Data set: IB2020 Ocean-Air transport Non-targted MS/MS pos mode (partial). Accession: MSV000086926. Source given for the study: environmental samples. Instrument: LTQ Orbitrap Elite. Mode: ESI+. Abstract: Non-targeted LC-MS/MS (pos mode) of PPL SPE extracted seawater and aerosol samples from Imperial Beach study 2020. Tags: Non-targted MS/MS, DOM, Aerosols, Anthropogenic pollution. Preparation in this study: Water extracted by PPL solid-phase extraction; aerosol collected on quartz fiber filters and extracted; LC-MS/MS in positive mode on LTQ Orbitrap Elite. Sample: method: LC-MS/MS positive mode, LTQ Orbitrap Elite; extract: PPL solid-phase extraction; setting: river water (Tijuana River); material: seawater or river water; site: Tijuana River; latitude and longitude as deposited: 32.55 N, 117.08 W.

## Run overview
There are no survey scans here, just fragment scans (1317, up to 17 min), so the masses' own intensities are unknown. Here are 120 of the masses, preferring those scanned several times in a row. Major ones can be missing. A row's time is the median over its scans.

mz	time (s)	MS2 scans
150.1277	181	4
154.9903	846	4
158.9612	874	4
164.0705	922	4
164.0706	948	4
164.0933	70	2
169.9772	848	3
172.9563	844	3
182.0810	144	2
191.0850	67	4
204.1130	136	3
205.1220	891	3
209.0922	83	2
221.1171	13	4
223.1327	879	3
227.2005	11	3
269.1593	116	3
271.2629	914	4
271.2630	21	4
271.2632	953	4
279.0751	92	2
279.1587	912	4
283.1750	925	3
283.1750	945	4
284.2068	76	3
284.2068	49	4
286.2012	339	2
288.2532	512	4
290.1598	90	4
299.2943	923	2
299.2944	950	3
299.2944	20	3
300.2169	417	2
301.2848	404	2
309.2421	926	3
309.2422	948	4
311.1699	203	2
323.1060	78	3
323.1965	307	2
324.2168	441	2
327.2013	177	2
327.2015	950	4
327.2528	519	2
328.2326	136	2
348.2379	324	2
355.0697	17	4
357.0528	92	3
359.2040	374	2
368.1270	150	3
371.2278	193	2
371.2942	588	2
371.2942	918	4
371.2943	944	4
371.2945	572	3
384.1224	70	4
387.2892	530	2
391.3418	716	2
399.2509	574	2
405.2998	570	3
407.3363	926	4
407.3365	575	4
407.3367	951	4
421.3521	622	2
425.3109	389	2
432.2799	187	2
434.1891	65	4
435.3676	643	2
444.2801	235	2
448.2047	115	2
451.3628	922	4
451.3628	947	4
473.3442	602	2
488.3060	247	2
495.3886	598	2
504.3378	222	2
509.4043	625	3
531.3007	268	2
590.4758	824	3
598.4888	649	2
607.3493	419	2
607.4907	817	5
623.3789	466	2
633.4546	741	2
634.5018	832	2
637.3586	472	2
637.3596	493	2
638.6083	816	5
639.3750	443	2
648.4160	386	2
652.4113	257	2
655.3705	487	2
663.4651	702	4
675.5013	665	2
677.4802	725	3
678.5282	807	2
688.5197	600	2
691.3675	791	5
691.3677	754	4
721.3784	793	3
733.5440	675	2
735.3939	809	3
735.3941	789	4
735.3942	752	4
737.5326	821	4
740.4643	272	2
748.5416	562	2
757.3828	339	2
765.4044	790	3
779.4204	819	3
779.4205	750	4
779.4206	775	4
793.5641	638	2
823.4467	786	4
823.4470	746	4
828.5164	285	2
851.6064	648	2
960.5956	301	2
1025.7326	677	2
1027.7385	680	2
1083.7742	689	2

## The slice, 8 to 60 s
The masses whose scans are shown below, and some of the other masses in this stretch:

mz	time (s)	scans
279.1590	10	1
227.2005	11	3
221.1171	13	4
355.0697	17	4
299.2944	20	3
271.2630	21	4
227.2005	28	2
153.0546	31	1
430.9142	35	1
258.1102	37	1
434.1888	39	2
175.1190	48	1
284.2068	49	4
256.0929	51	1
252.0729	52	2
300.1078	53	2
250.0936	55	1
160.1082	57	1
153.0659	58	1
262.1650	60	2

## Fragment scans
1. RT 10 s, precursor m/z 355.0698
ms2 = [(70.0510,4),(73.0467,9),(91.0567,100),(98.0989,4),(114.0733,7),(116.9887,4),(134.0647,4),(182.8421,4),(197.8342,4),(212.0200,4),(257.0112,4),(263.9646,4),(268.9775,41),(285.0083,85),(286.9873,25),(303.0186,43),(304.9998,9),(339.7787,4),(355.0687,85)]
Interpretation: Likely siloxane background ion. This scan alone may not settle the call.

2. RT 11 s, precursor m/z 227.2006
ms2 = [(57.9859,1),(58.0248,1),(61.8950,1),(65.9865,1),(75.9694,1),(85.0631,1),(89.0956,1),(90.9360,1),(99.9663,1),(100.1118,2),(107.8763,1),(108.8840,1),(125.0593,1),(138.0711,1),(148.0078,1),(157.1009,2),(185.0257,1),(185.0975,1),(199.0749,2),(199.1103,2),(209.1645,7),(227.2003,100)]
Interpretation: Low-mass fragments fit 89.0956 C5H13O+.

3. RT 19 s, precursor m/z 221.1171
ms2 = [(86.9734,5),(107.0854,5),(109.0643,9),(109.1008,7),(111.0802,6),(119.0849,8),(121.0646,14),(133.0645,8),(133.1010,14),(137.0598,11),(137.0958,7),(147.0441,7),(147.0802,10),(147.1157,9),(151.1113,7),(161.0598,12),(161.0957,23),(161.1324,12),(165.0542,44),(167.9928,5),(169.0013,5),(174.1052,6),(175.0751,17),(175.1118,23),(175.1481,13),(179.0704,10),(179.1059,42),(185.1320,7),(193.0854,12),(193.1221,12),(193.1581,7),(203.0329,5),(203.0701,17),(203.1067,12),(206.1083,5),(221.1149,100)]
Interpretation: Ion C13H17O3+, likely [M+H]+ of C13H16O3; structure open.
Peak formulas, by exact mass: 107.0854 C8H11+ | 109.0643 C7H9O+ | 109.1008 C8H13+ | 111.0802 C7H11O+ | 119.0849 C9H11+ | 121.0646 C8H9O+ | 133.0645 C9H9O+ (C4H8O2 lost) | 133.1010 C10H13+ (C3H4O3 lost) | 137.0598 C8H9O2+ (C5H8O lost) | 137.0958 C9H13O+ (C4H4O2 lost) | 147.0441 C9H7O2+ (C4H10O lost) | 147.0802 C10H11O+ (C3H6O2 lost) | 147.1157 C11H15+ (C2H2O3 lost) | 151.1113 C10H15O+ (C3H2O2 lost) | 161.0598 C10H9O2+ (C3H8O lost) | 161.0957 C11H13O+ (C2H4O2 lost) | 165.0542 C9H9O3+ (C4H8 lost) | 175.0751 C11H11O2+ (C2H6O lost) | 175.1118 C12H15O+ (CH2O2 lost) | 179.0704 C10H11O3+ (C3H6 lost) | 179.1059 C11H15O2+ (C2H2O lost) | 193.0854 C11H13O3+ (C2H4 lost) | 193.1221 C12H17O2+ (CO lost) | 203.1067 C13H15O2+ (H2O lost) | 221.1149 C13H17O3+ precursor

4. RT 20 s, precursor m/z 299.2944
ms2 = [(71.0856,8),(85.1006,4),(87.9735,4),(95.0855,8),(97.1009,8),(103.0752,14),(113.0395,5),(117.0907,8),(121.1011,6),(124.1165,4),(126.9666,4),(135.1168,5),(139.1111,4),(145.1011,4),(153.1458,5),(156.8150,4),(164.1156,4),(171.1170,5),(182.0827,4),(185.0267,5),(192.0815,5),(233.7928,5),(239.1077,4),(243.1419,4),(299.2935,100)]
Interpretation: Ion C19H39O2+, likely [M+H]+ of C19H38O2; structure open.
Peak formulas, by exact mass: 71.0856 C5H11+ | 85.1006 C6H13+ | 95.0855 C7H11+ | 97.1009 C7H13+ | 103.0752 C5H11O2+ | 117.0907 C6H13O2+ | 121.1011 C9H13+ | 135.1168 C10H15+ | 139.1111 C9H15O+ | 299.2935 C19H39O2+ precursor
Ranked candidates for C19H38O2 [M+H]+: Methyl stearate, CCCCCCCCCCCCCCCCCC(=O)OC: 0.36 | something else: 0.64

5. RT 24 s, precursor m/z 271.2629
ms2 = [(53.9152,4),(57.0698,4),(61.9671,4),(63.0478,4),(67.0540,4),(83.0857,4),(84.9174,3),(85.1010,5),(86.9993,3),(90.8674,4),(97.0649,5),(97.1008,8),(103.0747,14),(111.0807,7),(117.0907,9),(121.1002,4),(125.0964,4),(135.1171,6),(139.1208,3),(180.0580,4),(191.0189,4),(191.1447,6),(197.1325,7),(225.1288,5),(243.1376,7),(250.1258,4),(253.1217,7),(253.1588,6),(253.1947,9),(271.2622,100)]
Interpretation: The ion is C17H35O2+.

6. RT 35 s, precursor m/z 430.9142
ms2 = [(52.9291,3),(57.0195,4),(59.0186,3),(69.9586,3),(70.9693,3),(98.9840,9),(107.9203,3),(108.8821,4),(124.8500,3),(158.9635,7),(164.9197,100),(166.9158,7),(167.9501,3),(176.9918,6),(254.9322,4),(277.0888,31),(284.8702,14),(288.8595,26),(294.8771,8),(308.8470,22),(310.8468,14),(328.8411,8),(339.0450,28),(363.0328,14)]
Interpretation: Likely salt cluster ion.

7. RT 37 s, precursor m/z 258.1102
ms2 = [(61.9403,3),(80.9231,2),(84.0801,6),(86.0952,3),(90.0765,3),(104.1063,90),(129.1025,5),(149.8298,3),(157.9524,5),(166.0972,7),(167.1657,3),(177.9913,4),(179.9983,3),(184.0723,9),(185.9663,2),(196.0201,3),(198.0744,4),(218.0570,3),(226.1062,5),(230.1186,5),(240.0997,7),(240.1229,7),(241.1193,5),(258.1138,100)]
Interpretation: Low-mass fragments fit 166.0972 C8H12N3O+, 104.1063 C5H14NO+, 84.0801 C5H10N+. Ranked ion formulas (unconfirmed): C8H21NO6P+ 0.31.

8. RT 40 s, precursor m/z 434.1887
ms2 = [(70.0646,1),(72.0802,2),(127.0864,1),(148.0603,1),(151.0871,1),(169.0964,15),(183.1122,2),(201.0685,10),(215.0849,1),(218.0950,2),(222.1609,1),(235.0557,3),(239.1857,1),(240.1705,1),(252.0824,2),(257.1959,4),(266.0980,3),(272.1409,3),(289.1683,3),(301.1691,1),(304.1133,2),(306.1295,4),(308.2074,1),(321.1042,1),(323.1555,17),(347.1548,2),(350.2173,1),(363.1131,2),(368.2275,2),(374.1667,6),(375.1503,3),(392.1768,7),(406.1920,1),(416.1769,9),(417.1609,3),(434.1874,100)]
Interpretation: Mass differences fit NH3 to 417.1609, H2O to 416.1769, C2H2O to 392.1768, C2H4O2 to 374.1667. Low-mass fragments fit 169.0964 C8H13N2O2+, 72.0802 C4H10N+, 70.0646 C4H8N+. Ranked ion formulas (unconfirmed): C17H32N5O4S2+ 0.20.

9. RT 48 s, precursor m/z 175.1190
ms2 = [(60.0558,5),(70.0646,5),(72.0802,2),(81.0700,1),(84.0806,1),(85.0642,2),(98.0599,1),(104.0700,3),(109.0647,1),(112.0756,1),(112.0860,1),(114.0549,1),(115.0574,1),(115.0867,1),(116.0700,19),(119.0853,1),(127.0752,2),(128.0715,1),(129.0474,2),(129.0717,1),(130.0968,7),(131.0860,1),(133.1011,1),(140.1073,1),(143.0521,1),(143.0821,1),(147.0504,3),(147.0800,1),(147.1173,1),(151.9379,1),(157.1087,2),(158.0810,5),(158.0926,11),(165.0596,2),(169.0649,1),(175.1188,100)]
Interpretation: Tentative composition C6H15N4O2+. The call may need more than this one scan.
Peak formulas, by exact mass: 70.0646 C4H8N+ | 72.0802 C4H10N+ | 98.0599 C5H8NO+ (CH7N3O lost) | 104.0700 C4H10NO2+ (C2H5N3 lost) | 112.0860 C5H10N3+ (CH5NO2 lost) | 114.0549 C5H8NO2+ (CH7N3 lost) | 115.0867 C5H11N2O+ (CH4N2O lost) | 116.0700 C5H10NO2+ (CH5N3 lost) | 130.0968 C5H12N3O+ (CH3NO lost) | 158.0926 C6H12N3O2+ (NH3 lost) | 175.1188 C6H15N4O2+ precursor
Ranked candidates for C6H14N4O2 [M+H]+: Arginine, NC(N)=NCCCC(N)C(=O)O: 0.55 | something else: 0.45

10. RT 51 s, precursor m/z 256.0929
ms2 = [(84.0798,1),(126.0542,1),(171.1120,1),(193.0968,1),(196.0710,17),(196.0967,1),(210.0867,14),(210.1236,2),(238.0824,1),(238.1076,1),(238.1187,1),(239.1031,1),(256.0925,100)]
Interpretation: Ion C10H14N3O5+, likely [M+H]+ of C10H13N3O5; structure open.
Peak formulas, by exact mass: 196.0710 C8H10N3O3+ (C2H4O2 lost) | 210.0867 C9H12N3O3+ (CH2O2 lost) | 256.0925 C10H14N3O5+ precursor

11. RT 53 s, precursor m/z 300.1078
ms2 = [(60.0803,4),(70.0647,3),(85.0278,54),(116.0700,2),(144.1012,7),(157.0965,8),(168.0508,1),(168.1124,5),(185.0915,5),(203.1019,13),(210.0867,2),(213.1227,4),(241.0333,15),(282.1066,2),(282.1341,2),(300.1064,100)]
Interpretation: Ion C13H18NO7+, likely [M+H]+ of C13H17NO7; structure open.
Peak formulas, by exact mass: 60.0803 C3H10N+ | 70.0647 C4H8N+ | 85.0278 C4H5O2+ | 144.1012 C7H14NO2+ | 241.0333 C10H9O7+ (C3H9N lost) | 300.1064 C13H18NO7+ precursor
Ranked candidates for C13H17NO7 [M+H]+: C[N+](C)(C)CC(CC(=O)[O-])OC(=O)c1ccc(C(=O)O)o1 (in silico): 0.12 | C[N+](C)(C)CC(CC(=O)[O-])OC(=O)c1cocc1C(=O)O (in silico): 0.06 | something else: 0.82

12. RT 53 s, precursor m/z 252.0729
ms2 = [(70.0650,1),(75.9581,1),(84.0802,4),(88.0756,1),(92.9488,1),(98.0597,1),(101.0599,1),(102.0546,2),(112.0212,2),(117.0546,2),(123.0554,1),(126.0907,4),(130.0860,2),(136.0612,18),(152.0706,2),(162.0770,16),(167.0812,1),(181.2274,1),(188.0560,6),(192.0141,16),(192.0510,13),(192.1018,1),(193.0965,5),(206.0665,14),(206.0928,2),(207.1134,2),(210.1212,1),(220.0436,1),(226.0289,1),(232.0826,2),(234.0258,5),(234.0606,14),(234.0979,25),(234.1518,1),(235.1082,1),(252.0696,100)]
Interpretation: Mass differences fit H2O to 234.0606, CH2O2 to 206.0665, C2H4O2 to 192.0510, CH2O2 + H2O to 188.0560. Low-mass fragments fit 162.0770 C7H8N5+, 136.0612 C5H6N5+, 130.0860 C6H12NO2+, 117.0546 C5H9O3+, 102.0546 C4H8NO2+, 88.0756 C4H10NO+, 84.0802 C5H10N+, 70.0650 C4H8N+.

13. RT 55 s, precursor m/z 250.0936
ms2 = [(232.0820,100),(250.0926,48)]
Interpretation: Tentative composition C10H12N5O3+.
Peak formulas, by exact mass: 232.0820 C10H10N5O2+ (H2O lost) | 250.0926 C10H12N5O3+ precursor
Ranked candidates for C10H11N5O3 [M+H]+: 5-oxo-5-(7H-purin-6-ylamino)pentanoic acid, O=C(O)CCCC(=O)Nc1ncnc2nc[nH]c12: 0.16 | O=C(O)C1CCC(Nc2ncnc3nc[nH]c23)O1 (in silico): 0.06 | something else: 0.78

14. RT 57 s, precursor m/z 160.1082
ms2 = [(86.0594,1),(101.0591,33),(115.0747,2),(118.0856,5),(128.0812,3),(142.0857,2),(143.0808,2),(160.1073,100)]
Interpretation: Ion C6H14N3O2+, likely [M+H]+ of C6H13N3O2; structure open. Class: Carboxylic acids and derivatives.
Peak formulas, by exact mass: 101.0591 C5H9O2+ (CH5N3 lost) | 118.0856 C5H12NO2+ (CH2N2 lost) | 128.0812 C5H10N3O+ (CH4O lost) | 143.0808 C6H11N2O2+ (NH3 lost) | 160.1073 C6H14N3O2+ precursor
Ranked candidates for C6H13N3O2 [M+H]+: Guanidinobutyric acid methyl ester, COC(=O)CCCNC(=N)N: 0.37 | delta-guanidinovaleric acid, N=C(N)NCCCCC(=O)O: 0.07 | something else: 0.56

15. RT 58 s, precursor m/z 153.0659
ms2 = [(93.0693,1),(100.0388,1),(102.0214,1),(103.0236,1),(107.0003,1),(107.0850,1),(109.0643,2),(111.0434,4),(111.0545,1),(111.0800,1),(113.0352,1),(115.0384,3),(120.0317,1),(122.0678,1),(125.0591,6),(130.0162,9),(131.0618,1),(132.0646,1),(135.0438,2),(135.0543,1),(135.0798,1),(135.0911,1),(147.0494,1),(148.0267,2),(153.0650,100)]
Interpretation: The ion is C7H9N2O2+. This scan alone may not settle the call.

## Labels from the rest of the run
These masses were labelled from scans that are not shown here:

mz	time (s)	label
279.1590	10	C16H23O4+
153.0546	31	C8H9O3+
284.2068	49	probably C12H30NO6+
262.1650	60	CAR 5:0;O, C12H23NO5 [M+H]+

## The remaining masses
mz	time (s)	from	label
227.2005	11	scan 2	no label
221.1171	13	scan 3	probably C13H16O3 [M+H]+
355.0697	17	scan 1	probably a siloxane background ion
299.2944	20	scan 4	probably C19H38O2 [M+H]+
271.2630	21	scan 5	probably C17H35O2+
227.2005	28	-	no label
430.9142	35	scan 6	probably a salt cluster ion
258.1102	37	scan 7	no label
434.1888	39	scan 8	no label
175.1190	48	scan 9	tentatively C6H15N4O2+
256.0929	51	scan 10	probably C10H13N3O5 [M+H]+
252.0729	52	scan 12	no label
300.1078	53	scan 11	probably C13H17NO7 [M+H]+
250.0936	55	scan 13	tentatively C10H12N5O3+
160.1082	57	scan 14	probably C6H13N3O2 [M+H]+
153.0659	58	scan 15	probably C7H9N2O2+